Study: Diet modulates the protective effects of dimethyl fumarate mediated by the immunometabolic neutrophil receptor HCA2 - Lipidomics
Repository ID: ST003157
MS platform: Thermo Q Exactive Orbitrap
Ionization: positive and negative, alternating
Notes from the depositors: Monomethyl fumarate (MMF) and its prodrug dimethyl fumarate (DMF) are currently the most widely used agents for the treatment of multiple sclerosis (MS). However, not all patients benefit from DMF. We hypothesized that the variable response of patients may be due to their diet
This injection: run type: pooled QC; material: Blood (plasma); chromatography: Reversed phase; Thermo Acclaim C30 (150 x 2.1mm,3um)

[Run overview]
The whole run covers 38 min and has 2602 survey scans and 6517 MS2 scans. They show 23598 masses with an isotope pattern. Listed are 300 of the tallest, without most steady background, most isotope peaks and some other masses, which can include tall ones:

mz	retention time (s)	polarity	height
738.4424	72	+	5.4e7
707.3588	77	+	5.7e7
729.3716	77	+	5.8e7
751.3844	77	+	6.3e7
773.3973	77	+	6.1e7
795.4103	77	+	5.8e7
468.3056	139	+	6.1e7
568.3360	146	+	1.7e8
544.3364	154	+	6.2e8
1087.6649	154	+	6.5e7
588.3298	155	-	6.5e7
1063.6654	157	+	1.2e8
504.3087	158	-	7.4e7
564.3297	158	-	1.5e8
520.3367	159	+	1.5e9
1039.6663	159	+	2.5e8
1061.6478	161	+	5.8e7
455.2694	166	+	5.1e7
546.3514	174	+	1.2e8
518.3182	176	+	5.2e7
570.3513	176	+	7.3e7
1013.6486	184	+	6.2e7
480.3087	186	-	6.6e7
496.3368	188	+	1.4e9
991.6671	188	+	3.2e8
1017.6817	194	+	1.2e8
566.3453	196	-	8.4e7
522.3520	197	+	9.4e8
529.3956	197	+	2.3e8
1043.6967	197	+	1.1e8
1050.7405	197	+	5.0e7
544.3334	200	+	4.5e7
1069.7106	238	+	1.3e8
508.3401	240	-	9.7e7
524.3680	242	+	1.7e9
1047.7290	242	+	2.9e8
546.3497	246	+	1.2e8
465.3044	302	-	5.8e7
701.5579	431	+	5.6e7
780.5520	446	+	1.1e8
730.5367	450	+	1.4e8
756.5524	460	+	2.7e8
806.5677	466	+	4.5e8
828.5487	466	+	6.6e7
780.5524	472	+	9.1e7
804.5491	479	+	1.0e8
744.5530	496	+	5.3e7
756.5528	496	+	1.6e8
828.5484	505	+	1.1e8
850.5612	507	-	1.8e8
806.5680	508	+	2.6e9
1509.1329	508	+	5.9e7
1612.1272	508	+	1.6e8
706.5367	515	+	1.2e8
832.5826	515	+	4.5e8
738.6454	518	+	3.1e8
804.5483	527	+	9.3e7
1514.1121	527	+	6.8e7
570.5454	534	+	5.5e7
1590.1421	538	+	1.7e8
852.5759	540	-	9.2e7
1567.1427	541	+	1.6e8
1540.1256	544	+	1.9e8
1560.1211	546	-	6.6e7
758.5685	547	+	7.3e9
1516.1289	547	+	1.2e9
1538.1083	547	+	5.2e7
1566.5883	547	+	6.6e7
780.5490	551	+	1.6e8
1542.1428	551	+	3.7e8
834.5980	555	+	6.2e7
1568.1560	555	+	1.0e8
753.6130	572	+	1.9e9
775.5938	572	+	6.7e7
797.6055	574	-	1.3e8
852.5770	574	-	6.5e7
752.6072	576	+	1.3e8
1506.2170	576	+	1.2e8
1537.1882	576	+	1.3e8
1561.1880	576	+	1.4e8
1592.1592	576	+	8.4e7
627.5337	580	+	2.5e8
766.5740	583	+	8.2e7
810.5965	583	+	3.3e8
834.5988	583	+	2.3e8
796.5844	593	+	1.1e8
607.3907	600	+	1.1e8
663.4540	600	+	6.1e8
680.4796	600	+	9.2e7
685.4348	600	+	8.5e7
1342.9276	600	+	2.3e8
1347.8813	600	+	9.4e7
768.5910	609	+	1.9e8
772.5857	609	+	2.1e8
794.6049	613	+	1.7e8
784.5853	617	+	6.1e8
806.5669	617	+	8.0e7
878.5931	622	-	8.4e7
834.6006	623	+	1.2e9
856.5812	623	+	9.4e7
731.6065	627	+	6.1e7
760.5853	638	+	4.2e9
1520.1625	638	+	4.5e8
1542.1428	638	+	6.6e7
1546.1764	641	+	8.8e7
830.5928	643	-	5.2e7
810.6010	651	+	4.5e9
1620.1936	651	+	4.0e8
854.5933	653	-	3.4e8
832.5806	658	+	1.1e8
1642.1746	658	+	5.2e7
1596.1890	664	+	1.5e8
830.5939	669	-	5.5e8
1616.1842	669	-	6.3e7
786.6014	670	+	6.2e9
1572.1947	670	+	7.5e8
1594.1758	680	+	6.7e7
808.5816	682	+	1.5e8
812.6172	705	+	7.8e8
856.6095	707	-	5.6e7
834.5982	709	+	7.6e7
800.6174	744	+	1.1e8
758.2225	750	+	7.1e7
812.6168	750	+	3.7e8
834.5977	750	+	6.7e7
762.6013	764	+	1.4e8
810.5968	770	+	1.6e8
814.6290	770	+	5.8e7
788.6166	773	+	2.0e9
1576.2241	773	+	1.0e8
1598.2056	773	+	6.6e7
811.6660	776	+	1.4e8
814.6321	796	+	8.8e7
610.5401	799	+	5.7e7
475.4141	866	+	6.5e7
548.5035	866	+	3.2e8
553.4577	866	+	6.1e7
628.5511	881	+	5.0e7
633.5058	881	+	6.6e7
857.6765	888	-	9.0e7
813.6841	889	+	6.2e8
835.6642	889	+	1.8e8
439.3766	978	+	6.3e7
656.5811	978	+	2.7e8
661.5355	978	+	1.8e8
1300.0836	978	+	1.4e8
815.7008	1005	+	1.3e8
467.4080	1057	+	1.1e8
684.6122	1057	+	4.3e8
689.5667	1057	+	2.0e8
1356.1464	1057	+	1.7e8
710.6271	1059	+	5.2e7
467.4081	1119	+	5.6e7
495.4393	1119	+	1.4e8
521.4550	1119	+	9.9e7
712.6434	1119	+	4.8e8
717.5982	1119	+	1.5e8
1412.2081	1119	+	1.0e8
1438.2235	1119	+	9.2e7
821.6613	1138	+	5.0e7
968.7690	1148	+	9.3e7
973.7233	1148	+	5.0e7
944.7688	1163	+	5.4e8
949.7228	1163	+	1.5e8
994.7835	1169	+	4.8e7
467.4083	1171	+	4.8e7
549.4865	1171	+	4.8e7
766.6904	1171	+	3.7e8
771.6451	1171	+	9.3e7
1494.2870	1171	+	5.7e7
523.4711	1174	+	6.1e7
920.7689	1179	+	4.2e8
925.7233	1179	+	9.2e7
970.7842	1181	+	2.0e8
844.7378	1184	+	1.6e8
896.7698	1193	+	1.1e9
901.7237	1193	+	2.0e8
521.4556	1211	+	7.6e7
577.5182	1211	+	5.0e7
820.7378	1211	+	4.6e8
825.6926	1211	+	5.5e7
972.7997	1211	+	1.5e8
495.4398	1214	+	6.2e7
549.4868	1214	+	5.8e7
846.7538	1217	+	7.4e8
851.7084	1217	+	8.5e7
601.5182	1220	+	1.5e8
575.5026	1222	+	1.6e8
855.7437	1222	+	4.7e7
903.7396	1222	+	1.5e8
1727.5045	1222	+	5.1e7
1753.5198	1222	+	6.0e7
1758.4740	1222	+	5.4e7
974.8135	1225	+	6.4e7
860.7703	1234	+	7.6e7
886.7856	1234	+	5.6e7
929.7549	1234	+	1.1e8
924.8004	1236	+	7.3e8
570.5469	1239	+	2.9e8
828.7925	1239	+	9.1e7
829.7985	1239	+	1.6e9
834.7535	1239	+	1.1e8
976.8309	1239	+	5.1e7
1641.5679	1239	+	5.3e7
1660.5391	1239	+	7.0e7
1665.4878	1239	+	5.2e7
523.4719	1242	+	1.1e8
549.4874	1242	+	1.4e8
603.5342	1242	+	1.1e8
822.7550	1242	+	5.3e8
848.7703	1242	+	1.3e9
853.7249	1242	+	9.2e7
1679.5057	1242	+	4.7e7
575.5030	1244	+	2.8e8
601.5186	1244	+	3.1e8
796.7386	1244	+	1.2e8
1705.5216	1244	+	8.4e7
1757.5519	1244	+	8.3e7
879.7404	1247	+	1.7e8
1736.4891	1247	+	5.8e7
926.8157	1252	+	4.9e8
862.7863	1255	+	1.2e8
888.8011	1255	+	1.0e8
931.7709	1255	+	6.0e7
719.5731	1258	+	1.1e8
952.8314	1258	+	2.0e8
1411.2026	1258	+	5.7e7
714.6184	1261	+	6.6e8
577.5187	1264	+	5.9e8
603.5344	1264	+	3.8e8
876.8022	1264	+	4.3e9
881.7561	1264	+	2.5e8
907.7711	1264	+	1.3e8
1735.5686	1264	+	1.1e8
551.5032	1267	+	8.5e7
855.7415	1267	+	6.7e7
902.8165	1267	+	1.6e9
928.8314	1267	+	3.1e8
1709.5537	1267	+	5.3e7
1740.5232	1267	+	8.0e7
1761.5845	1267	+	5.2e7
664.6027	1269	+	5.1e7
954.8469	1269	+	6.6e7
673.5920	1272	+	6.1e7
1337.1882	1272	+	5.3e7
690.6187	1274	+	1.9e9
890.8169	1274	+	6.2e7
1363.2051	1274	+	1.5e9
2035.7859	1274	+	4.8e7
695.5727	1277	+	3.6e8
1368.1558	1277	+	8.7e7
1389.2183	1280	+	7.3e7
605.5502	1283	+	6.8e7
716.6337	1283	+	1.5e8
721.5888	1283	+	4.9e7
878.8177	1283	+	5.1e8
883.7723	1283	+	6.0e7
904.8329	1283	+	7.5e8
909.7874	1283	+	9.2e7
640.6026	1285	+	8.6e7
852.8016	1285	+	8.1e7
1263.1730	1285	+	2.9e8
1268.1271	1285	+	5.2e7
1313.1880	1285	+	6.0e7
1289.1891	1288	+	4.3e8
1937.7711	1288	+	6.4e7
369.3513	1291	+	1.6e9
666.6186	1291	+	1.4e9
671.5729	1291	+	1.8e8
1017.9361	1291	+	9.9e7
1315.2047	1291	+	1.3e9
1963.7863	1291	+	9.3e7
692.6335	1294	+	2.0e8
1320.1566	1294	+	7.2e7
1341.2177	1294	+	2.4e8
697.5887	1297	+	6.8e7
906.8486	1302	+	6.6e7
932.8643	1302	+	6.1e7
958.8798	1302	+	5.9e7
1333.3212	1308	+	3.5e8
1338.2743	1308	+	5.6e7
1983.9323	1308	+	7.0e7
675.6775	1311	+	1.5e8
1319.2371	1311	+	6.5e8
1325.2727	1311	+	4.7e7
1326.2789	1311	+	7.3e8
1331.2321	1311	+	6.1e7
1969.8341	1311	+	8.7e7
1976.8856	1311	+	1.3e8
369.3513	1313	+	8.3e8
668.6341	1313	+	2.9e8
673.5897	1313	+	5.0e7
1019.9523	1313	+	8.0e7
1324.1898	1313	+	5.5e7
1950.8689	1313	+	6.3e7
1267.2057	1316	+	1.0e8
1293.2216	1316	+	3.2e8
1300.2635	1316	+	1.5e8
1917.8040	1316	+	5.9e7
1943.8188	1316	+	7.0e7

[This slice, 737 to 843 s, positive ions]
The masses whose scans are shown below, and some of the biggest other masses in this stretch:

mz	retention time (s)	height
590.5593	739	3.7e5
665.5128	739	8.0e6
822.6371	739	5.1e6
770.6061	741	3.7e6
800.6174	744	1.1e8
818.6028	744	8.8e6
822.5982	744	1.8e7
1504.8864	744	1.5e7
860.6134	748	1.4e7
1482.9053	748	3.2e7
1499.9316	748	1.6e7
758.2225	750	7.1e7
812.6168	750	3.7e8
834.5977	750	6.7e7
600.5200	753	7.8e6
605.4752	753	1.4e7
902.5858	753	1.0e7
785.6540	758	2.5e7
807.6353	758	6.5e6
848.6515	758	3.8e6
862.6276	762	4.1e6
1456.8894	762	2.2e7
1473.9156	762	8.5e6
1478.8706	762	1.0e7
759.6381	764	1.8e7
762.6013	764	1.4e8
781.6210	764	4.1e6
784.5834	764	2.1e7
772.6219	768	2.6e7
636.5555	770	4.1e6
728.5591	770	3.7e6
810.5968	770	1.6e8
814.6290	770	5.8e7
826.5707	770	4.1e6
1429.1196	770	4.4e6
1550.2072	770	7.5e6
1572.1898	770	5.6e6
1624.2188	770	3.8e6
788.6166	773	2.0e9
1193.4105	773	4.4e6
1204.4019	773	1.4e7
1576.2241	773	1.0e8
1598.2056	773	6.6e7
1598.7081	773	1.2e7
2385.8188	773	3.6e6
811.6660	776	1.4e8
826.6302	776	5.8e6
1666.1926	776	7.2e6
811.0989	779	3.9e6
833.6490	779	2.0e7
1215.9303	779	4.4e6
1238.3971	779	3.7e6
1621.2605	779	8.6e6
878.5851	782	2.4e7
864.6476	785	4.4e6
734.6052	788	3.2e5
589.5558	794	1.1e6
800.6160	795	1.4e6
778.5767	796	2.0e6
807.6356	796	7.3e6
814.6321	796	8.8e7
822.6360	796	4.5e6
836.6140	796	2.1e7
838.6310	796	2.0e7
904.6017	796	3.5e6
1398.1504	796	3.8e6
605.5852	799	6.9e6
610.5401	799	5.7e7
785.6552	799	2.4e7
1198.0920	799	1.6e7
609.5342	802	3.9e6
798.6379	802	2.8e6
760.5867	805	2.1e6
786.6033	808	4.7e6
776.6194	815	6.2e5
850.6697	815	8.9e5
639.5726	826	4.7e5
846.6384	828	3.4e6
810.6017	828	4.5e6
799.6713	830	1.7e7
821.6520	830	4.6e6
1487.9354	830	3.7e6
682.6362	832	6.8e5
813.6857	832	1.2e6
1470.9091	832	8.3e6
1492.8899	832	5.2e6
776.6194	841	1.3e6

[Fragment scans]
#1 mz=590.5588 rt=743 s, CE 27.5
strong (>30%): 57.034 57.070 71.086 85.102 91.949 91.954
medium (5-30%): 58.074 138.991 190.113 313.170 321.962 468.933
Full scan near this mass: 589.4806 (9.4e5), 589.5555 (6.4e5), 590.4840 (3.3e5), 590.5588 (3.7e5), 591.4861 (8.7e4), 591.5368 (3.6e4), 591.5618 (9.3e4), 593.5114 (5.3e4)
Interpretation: Composition C39H73O3+; not identified further. What was isolated is the M+1 isotope of that ion.

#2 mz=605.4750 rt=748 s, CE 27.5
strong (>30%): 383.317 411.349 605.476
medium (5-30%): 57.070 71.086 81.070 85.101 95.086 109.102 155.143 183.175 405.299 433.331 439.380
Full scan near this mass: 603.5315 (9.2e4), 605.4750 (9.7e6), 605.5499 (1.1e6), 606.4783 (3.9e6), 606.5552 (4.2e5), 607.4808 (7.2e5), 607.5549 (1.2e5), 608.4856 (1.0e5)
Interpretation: Likely formula C35H66O6 ([M+Na]+, ion C35H66NaO6+).
Assigned peaks: 57.070 = C4H9+ | 71.086 = C5H11+ | 81.070 = C6H9+ | 85.101 = C6H13+ | 95.086 = C7H11+ | 109.102 = C8H13+ | 155.143 = C10H19O+ | 183.175 = C12H23O+ | 405.299 = C23H42NaO4+ | 433.331 = C25H46NaO4+ | 605.476 = C35H66NaO6+ (precursor)

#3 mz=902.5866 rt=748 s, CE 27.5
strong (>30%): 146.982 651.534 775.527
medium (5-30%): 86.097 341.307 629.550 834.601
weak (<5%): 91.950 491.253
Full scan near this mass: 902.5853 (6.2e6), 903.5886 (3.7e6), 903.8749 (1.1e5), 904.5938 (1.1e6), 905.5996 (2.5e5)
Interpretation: Composition C49H86NNaO10P+; not identified further. This ion alone may not settle the call.
Assigned peaks: 86.097 = C5H12N+ | 146.982 = C2H5NaO4P+ | 341.307 = C21H41O3+

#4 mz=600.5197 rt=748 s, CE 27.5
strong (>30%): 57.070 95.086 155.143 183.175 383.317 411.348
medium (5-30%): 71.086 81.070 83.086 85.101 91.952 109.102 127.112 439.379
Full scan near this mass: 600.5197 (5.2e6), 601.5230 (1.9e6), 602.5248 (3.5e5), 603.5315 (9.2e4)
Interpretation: Appears at about the same time as scan 2, and the two masses fit one molecule, C35H66O6, as [M+Na]+ there and [M+NH4]+ here. Lipid: TG 32:0 (C35H66O6, [M+NH4]+).
Assigned peaks: 57.070 = C4H9+ | 71.086 = C5H11+ | 81.070 = C6H9+ | 83.086 = C6H11+ | 85.101 = C6H13+ | 95.086 = C7H11+ | 109.102 = C8H13+ | 127.112 = C8H15O+ | 155.143 = C10H19O+ | 183.175 = C12H23O+ | 383.317 = C23H43O4+ | 411.348 = C25H47O4+ | 439.379 = C27H51O4+

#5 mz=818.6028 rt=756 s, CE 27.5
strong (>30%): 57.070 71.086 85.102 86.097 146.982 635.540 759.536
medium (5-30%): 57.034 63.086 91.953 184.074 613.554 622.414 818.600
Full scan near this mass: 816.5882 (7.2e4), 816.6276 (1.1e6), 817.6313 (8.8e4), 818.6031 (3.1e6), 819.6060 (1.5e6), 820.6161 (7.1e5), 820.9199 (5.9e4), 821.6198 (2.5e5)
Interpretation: Likely formula C46H86NO7P ([M+Na]+, ion C46H86NNaO7P+). Likely class: Glycerophospholipids.
Assigned peaks: 57.034 = C3H5O+ | 57.070 = C4H9+ | 71.086 = C5H11+ | 85.102 = C6H13+ | 86.097 = C5H12N+ | 146.982 = C2H5NaO4P+ | 759.536 = C43H77NaO7P+ | 818.600 = C46H86NNaO7P+ (precursor)

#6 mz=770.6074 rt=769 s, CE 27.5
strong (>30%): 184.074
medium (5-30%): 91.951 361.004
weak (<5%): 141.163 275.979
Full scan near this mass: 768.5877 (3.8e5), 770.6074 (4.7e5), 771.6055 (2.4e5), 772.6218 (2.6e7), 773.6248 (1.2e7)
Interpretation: ether phosphatidylcholine; PC O-36:3; C44H84NO7P; [M+H]+.
Assigned peaks: 184.074 = C5H15NO4P+

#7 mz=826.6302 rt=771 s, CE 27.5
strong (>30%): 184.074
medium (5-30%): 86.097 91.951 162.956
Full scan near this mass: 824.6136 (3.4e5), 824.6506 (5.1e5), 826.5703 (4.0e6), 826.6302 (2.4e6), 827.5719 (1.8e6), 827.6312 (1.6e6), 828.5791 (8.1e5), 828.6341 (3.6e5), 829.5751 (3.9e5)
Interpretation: Likely formula C47H88NO8P ([M+H]+, ion C47H89NO8P+). Likely class: Glycerophospholipids.
Assigned peaks: 86.097 = C5H12N+ | 184.074 = C5H15NO4P+

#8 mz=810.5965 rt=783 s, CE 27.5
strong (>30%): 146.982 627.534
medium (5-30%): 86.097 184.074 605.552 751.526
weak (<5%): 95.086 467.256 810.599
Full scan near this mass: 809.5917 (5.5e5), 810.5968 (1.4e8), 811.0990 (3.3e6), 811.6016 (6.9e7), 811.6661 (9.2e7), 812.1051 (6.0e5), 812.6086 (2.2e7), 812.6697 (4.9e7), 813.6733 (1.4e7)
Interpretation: [M+Na]+ of PC 36:1, C44H86NO8P. This ion alone may not settle the call.
Assigned peaks: 86.097 = C5H12N+ | 146.982 = C2H5NaO4P+ | 751.526 = C41H77NaO8P+ | 810.599 = C44H86NNaO8P+ (precursor)

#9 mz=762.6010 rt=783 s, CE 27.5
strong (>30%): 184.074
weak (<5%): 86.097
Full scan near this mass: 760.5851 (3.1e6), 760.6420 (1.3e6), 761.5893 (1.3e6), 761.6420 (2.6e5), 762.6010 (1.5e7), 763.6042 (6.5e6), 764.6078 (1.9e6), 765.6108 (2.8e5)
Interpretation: phosphatidylcholine; PC 34:0; C42H84NO8P; [M+H]+.
Assigned peaks: 184.074 = C5H15NO4P+

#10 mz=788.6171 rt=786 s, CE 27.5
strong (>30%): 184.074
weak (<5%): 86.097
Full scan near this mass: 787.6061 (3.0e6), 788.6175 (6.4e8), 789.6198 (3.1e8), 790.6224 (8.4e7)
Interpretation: Elutes with scan 8, and together they fit one molecule, C44H86NO8P, as [M+Na]+ there and [M+H]+ here. So this ion is probably C44H87NO8P+.
Assigned peaks: 184.074 = C5H15NO4P+

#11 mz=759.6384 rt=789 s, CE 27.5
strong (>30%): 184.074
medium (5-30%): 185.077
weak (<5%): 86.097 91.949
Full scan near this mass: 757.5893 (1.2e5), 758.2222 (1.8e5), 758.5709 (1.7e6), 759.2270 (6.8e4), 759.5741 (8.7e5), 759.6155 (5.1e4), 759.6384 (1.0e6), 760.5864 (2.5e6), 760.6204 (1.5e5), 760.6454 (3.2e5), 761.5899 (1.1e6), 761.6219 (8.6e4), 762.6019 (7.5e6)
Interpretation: SM 38:1;O2, C43H87N2O6P, [M+H]+; sphingomyelin by its class-specific fragments.
Assigned peaks: 184.074 = C5H15NO4P+

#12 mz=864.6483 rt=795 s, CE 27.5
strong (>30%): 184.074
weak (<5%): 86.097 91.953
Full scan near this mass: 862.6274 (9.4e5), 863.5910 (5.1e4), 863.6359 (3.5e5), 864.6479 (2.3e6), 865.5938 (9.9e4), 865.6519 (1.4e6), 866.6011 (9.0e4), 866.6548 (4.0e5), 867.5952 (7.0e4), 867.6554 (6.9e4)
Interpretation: Lipid: PC 42:5 (C50H90NO8P, [M+H]+).
Assigned peaks: 86.097 = C5H12N+ | 184.074 = C5H15NO4P+

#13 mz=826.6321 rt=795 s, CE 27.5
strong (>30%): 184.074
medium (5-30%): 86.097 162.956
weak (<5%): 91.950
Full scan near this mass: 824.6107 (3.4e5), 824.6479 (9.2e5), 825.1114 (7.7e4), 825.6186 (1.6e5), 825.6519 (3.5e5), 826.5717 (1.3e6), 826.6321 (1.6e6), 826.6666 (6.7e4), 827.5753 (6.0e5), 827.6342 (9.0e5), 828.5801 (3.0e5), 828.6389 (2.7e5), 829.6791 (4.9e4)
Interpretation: Composition C47H89NO8P+; not identified further.
Assigned peaks: 86.097 = C5H12N+ | 184.074 = C5H15NO4P+

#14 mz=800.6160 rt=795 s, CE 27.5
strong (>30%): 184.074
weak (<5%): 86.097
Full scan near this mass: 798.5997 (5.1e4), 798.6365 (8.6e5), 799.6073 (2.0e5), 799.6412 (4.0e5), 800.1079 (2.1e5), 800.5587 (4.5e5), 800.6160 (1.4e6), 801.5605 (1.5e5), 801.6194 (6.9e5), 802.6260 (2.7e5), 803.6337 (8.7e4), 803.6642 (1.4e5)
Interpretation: Composition C45H87NO8P+; not identified further. Likely class: Glycerophospholipids.
Assigned peaks: 184.074 = C5H15NO4P+

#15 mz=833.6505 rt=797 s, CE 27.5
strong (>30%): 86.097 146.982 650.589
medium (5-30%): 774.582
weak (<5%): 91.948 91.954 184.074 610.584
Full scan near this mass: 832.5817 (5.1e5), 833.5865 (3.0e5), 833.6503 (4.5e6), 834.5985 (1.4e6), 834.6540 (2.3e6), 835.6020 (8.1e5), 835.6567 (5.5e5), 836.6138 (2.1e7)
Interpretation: Likely formula C47H91N2O6P ([M+Na]+, ion C47H91N2NaO6P+). Likely class: Sphingolipids.
Assigned peaks: 86.097 = C5H12N+ | 146.982 = C2H5NaO4P+ | 774.582 = C44H82NNaO6P+

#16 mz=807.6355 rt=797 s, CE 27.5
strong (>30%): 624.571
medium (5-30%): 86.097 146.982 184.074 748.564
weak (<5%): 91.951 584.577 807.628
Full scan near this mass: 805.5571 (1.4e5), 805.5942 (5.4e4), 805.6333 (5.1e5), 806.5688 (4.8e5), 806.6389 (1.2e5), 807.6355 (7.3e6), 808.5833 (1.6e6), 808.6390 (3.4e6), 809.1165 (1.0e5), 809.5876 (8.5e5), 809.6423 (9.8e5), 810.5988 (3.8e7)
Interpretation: [M+Na]+ of SM 40:2;O2, C45H89N2O6P.
Assigned peaks: 86.097 = C5H12N+ | 146.982 = C2H5NaO4P+ | 748.564 = C42H80NNaO6P+

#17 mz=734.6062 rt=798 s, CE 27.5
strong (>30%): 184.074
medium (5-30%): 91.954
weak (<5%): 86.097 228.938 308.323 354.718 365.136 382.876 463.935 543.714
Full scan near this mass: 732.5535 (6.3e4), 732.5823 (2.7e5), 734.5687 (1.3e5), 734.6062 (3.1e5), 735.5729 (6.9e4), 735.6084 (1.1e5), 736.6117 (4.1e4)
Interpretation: [M+H]+ of PC O-33:0, C41H84NO7P (rule-based lipid annotation).
Assigned peaks: 86.097 = C5H12N+ | 184.074 = C5H15NO4P+

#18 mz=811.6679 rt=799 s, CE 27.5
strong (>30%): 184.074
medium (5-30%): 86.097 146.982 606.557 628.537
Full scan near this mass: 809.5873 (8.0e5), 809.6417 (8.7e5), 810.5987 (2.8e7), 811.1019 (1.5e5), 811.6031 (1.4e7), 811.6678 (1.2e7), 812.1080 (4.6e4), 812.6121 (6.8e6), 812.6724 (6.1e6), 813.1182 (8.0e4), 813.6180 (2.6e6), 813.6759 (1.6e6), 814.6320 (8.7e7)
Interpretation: Comes out with scan 15, and together they fit one molecule, C47H91N2O6P, as [M+Na]+ there and [M+H]+ here. [M+H]+ of SM 42:3;O2, C47H91N2O6P.
Assigned peaks: 86.097 = C5H12N+ | 184.074 = C5H15NO4P+ | 606.557 = C35H77NO4P+

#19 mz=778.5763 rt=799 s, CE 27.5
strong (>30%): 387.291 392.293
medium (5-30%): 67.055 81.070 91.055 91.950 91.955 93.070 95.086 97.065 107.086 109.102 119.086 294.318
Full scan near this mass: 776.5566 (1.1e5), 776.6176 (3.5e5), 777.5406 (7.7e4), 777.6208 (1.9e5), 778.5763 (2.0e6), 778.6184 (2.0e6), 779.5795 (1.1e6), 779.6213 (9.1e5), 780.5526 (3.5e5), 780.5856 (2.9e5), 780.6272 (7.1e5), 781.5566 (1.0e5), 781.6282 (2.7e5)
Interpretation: Composition C45H81NO7P+; not identified further. Likely class: Glycerophospholipids.
Assigned peaks: 67.055 = C5H7+ | 81.070 = C6H9+ | 91.055 = C7H7+ | 93.070 = C7H9+ | 95.086 = C7H11+ | 97.065 = C6H9O+ | 107.086 = C8H11+ | 109.102 = C8H13+ | 119.086 = C9H11+ | 294.318 = C20H40N+ | 387.291 = C25H39O3+

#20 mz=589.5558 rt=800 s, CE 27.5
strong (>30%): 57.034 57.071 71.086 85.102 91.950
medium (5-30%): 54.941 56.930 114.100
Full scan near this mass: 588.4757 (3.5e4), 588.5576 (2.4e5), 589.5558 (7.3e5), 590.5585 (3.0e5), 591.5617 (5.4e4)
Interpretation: Composition C39H73O3+; not identified further.
Assigned peaks: 57.034 = C3H5O+ | 57.071 = C4H9+ | 71.086 = C5H11+ | 85.102 = C6H13+

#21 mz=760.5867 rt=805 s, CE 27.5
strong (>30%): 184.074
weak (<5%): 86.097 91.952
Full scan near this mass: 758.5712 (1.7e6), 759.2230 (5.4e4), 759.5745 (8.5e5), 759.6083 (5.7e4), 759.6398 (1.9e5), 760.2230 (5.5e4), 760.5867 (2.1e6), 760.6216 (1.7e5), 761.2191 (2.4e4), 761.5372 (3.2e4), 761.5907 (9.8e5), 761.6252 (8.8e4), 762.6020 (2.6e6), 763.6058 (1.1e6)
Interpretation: Fragments are those of a phosphatidylcholine. Mass fits PC 34:1, C42H82NO8P, as [M+H]+.
Assigned peaks: 184.074 = C5H15NO4P+

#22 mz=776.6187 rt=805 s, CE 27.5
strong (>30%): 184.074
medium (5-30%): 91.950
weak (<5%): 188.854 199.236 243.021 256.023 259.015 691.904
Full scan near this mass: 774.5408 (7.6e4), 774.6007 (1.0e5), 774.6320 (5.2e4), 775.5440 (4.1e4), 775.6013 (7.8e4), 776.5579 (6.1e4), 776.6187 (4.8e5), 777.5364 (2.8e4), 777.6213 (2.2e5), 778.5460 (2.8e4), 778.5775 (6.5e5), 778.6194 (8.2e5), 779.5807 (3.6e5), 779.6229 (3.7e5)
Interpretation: Level 3: PC 35:0 | C43H86NO8P | [M+H]+. Sum composition; the individual chains are not resolved.
Assigned peaks: 184.074 = C5H15NO4P+

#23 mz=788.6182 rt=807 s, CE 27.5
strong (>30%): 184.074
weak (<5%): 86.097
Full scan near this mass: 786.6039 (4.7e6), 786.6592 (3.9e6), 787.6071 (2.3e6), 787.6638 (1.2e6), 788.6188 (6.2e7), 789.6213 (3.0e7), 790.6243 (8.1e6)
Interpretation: This mass peaks at the same time as that of scan 8, and together they fit one molecule, C44H86NO8P, as [M+Na]+ there and [M+H]+ here. The ion is then C44H87NO8P+.
Assigned peaks: 184.074 = C5H15NO4P+

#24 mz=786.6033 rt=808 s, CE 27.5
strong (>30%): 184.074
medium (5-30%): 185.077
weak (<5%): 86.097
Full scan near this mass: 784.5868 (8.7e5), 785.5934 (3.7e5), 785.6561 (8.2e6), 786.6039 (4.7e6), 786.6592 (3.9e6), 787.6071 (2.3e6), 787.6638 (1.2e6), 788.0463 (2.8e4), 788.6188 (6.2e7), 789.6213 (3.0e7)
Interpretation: Composition C44H85NO8P+; not identified further. Likely class: Glycerophospholipids.
Assigned peaks: 184.074 = C5H15NO4P+

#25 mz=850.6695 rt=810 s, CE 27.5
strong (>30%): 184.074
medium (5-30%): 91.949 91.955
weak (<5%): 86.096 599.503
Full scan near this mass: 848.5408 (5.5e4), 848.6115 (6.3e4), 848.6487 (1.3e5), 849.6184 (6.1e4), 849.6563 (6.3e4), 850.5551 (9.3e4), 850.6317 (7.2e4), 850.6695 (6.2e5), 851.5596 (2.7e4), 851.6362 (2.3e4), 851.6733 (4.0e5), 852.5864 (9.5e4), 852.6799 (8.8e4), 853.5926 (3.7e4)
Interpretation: ether phosphatidylcholine; PC O-42:5; C50H92NO7P; [M+H]+.
Assigned peaks: 86.096 = C5H12N+ | 184.074 = C5H15NO4P+

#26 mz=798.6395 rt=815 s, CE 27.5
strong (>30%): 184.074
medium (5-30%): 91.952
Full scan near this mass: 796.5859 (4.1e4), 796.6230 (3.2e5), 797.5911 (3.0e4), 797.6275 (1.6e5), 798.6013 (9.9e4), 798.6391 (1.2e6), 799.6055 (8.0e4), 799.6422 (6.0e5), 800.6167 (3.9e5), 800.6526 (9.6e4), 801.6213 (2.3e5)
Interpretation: Level 3: PC O-38:3 | C46H88NO7P | [M+H]+.
Assigned peaks: 184.074 = C5H15NO4P+

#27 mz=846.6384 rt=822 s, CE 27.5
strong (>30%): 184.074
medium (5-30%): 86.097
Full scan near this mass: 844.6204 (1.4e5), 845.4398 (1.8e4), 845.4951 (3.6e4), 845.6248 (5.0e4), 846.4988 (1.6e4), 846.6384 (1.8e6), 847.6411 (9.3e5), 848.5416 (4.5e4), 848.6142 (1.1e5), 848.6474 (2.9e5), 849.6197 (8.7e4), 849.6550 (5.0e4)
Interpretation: Level 3: PC O-42:7 | C50H88NO7P | [M+H]+.
Assigned peaks: 86.097 = C5H12N+ | 184.074 = C5H15NO4P+

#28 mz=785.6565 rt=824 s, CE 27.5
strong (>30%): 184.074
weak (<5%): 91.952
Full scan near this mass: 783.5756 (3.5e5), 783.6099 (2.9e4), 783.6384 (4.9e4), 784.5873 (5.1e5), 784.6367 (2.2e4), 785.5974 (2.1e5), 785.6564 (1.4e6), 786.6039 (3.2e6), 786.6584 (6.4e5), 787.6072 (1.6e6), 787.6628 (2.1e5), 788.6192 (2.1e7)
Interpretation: This mass peaks at the same time as that of scan 16, and the two masses fit one molecule, C45H89N2O6P, as [M+Na]+ there and [M+H]+ here. SM 40:2;O2, C45H89N2O6P, [M+H]+; sphingomyelin by its class-specific fragments.
Assigned peaks: 184.074 = C5H15NO4P+

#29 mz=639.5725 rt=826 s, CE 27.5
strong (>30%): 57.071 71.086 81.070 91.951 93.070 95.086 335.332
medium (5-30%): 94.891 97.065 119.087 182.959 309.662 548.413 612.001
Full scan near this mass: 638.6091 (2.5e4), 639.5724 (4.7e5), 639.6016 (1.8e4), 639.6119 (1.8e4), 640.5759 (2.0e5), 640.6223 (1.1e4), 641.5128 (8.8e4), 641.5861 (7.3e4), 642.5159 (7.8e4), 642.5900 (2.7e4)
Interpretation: Small ions: 119.087 C9H11+, 95.086 C7H11+, 93.070 C7H9+, 81.070 C6H9+, 71.086 C5H11+, 57.071 C4H9+.

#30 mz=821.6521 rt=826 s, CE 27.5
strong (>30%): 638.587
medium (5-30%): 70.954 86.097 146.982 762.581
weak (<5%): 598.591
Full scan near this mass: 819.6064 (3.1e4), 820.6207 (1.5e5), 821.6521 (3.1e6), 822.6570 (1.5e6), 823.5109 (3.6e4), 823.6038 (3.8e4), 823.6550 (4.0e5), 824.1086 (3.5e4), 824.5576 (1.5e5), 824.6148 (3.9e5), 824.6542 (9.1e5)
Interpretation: Likely formula C46H91N2O6P ([M+Na]+, ion C46H91N2NaO6P+).
Assigned peaks: 86.097 = C5H12N+ | 146.982 = C2H5NaO4P+ | 762.581 = C43H82NNaO6P+

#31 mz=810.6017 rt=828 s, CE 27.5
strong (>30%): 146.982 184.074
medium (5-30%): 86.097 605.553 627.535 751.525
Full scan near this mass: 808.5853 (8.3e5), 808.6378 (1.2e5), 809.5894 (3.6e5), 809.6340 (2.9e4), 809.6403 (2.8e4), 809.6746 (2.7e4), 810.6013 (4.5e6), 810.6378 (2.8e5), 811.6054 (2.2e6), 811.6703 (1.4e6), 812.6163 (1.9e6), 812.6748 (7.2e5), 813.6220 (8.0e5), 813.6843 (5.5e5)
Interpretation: Composition C44H86NNaO8P+; not identified further. Likely class: Glycerophospholipids.
Assigned peaks: 86.097 = C5H12N+ | 146.982 = C2H5NaO4P+ | 751.525 = C41H77NaO8P+

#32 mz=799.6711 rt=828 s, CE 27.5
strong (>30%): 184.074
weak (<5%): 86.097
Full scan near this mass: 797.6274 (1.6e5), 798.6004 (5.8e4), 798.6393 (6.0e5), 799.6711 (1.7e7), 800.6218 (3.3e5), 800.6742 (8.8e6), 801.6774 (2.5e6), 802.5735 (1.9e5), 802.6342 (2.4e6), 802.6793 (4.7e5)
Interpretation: Elutes with scan 30, and the two masses fit one molecule, C46H91N2O6P, as [M+Na]+ there and [M+H]+ here. [M+H]+ of SM 41:2;O2, C46H91N2O6P.
Assigned peaks: 184.074 = C5H15NO4P+

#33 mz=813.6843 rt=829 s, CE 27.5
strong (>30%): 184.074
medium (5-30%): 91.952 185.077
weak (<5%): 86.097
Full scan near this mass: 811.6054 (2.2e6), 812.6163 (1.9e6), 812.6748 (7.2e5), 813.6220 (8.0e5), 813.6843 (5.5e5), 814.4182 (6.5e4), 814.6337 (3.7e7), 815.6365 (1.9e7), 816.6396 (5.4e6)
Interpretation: [M+H]+ of SM 42:2;O2, C47H93N2O6P.
Assigned peaks: 86.097 = C5H12N+ | 184.074 = C5H15NO4P+

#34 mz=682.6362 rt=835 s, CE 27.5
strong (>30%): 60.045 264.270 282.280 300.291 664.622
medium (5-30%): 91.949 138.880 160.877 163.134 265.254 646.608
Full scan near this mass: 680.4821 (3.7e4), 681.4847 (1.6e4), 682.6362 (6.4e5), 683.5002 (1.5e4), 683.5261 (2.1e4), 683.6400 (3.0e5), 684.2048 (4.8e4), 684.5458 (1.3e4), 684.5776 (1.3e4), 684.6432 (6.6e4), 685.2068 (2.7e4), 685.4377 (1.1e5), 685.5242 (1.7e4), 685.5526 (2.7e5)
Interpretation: Likely formula C42H83NO5 ([M+H]+, ion C42H84NO5+). Likely class: Sphingolipids.
Assigned peaks: 60.045 = C2H6NO+ | 163.134 = C8H19O3+ | 264.270 = C18H34N+ | 265.254 = C18H33O+ | 282.280 = C18H36NO+ | 300.291 = C18H38NO2+ | 664.622 = C42H82NO4+

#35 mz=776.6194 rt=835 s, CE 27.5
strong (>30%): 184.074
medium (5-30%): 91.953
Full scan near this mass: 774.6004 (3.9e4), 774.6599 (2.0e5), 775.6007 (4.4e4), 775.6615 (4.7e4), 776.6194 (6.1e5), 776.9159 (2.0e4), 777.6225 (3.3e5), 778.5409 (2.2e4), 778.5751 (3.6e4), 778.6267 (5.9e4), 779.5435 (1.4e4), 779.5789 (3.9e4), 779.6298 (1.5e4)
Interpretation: PC 35:0, C43H86NO8P, [M+H]+; phosphatidylcholine by its class-specific fragments.
Assigned peaks: 184.074 = C5H15NO4P+

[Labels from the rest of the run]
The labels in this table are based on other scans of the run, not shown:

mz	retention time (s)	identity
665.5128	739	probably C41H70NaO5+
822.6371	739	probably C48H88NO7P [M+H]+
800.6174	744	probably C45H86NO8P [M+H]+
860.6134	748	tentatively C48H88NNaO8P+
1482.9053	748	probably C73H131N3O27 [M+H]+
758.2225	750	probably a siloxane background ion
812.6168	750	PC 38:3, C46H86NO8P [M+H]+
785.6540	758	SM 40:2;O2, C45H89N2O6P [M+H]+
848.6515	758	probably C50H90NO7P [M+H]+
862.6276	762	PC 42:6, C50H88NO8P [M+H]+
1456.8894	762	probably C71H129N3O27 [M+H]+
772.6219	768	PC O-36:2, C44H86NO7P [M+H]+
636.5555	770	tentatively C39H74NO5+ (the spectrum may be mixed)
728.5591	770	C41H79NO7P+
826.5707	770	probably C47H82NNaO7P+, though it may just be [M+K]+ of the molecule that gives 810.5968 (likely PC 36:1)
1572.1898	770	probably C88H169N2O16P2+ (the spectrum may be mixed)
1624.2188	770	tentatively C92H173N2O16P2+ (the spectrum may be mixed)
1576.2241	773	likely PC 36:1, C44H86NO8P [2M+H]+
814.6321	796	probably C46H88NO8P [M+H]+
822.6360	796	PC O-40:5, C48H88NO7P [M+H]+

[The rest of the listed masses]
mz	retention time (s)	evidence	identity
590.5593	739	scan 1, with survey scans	probably an isotope peak of 589.5560
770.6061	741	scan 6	PC O-36:3, C44H84NO7P [M+H]+
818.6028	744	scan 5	probably C46H86NO7P [M+Na]+
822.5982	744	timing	probably [M+Na]+ of the molecule that gives 800.6174 (C45H86NO8P)
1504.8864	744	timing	probably [M+Na]+ of the molecule that gives 1482.9053 (C73H131N3O27)
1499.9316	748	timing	probably [M+NH4]+ of the molecule that gives 1482.9053 (C73H131N3O27)
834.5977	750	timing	probably [M+Na]+ of the molecule that gives 812.6168 (PC 38:3)
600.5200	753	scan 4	TG 32:0, C35H66O6 [M+NH4]+
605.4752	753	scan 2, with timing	probably [M+Na]+ of the molecule that gives 600.5200 (TG 32:0)
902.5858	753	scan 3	probably C49H86NNaO10P+
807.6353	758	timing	probably [M+Na]+ of the molecule that gives 785.6540 (SM 40:2;O2)
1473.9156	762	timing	probably [M+NH4]+ of the molecule that gives 1456.8894 (C71H129N3O27)
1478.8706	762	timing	probably [M+Na]+ of the molecule that gives 1456.8894 (C71H129N3O27)
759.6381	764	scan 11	SM 38:1;O2, C43H87N2O6P [M+H]+
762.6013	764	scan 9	PC 34:0, C42H84NO8P [M+H]+
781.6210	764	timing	probably [M+Na]+ of the molecule that gives 759.6381 (SM 38:1;O2)
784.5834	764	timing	probably [M+Na]+ of the molecule that gives 762.6013 (PC 34:0)
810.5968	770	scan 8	likely PC 36:1, C44H86NO8P [M+Na]+
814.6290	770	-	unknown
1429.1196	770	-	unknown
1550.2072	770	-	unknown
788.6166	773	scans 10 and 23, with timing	probably [M+H]+ of the molecule that gives 810.5968 (likely PC 36:1)
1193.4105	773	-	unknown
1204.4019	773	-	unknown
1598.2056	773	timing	probably [2M+Na]+ of the molecule that gives 810.5968 (likely PC 36:1)
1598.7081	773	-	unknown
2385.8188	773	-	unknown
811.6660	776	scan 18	SM 42:3;O2, C47H91N2O6P [M+H]+
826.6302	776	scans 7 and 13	probably C47H88NO8P [M+H]+
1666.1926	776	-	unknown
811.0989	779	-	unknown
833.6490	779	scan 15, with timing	probably [M+Na]+ of the molecule that gives 811.6660 (SM 42:3;O2)
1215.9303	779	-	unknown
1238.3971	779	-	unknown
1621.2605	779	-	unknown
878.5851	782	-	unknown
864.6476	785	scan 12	PC 42:5, C50H90NO8P [M+H]+
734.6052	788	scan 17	PC O-33:0, C41H84NO7P [M+H]+
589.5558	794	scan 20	C39H73O3+
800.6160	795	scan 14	C45H87NO8P+
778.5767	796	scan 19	C45H81NO7P+
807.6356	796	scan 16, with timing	probably [M+Na]+ of the molecule that gives 785.6552 (SM 40:2;O2)
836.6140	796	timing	probably [M+Na]+ of the molecule that gives 814.6321 (C46H88NO8P)
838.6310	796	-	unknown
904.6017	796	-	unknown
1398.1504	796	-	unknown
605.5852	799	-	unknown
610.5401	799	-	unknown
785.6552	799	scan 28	SM 40:2;O2, C45H89N2O6P [M+H]+
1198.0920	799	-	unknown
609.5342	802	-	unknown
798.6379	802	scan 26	PC O-38:3, C46H88NO7P [M+H]+
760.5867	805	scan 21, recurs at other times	PC 34:1, C42H82NO8P [M+H]+ (perhaps background, or a peak's tail)
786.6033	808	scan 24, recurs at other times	C44H85NO8P+ (perhaps background, or a peak's tail)
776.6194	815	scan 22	PC 35:0, C43H86NO8P [M+H]+
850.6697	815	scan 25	PC O-42:5, C50H92NO7P [M+H]+
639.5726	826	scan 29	unknown
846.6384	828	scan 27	PC O-42:7, C50H88NO7P [M+H]+
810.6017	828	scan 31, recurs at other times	C44H86NNaO8P+ (perhaps background, or a peak's tail)
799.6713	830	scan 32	SM 41:2;O2, C46H91N2O6P [M+H]+
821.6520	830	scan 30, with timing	probably [M+Na]+ of the molecule that gives 799.6713 (SM 41:2;O2)
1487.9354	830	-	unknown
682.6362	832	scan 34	probably C42H83NO5 [M+H]+
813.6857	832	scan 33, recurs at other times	SM 42:2;O2, C47H93N2O6P [M+H]+ (perhaps background, or a peak's tail)
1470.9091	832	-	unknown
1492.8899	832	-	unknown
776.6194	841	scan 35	PC 35:0, C43H86NO8P [M+H]+

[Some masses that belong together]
- At 744 s, 2 masses probably come from one molecule, C45H86NO8P: 800.6174 [M+H]+ and 822.5982 [M+Na]+.
- At 748 s, 3 masses probably come from one molecule, C73H131N3O27: 1482.9053 [M+H]+, 1504.8864 [M+Na]+ and 1499.9316 [M+NH4]+.
- At 750 s, 2 masses probably come from one molecule, PC 38:3 (C46H86NO8P): 812.6168 [M+H]+ and 834.5977 [M+Na]+.
- At 753 s, 2 masses probably come from one molecule, TG 32:0 (C35H66O6): 600.5200 [M+NH4]+ and 605.4752 [M+Na]+.
- At 758 s, 2 masses probably come from one molecule, SM 40:2;O2 (C45H89N2O6P): 785.6540 [M+H]+ and 807.6353 [M+Na]+.
- At 762 s, 3 masses probably come from one molecule, C71H129N3O27: 1456.8894 [M+H]+, 1478.8706 [M+Na]+ and 1473.9156 [M+NH4]+.
- At 764 s, 2 masses probably come from one molecule, PC 34:0 (C42H84NO8P): 762.6013 [M+H]+ and 784.5834 [M+Na]+.
- At 764 s, 2 masses probably come from one molecule, SM 38:1;O2 (C43H87N2O6P): 759.6381 [M+H]+ and 781.6210 [M+Na]+.
- At 770 s, 3 masses probably come from one molecule, likely PC 36:1 (C44H86NO8P): 810.5968 [M+Na]+, 788.6166 [M+H]+ and 1598.2056 [2M+Na]+.
- At 776 s, 2 masses probably come from one molecule, SM 42:3;O2 (C47H91N2O6P): 811.6660 [M+H]+ and 833.6490 [M+Na]+.
- At 796 s, 2 masses probably come from one molecule, C46H88NO8P: 814.6321 [M+H]+ and 836.6140 [M+Na]+.
- At 799 s, 2 masses probably come from one molecule, SM 40:2;O2 (C45H89N2O6P): 785.6552 [M+H]+ and 807.6356 [M+Na]+.
- At 830 s, 2 masses probably come from one molecule, SM 41:2;O2 (C46H91N2O6P): 799.6713 [M+H]+ and 821.6520 [M+Na]+.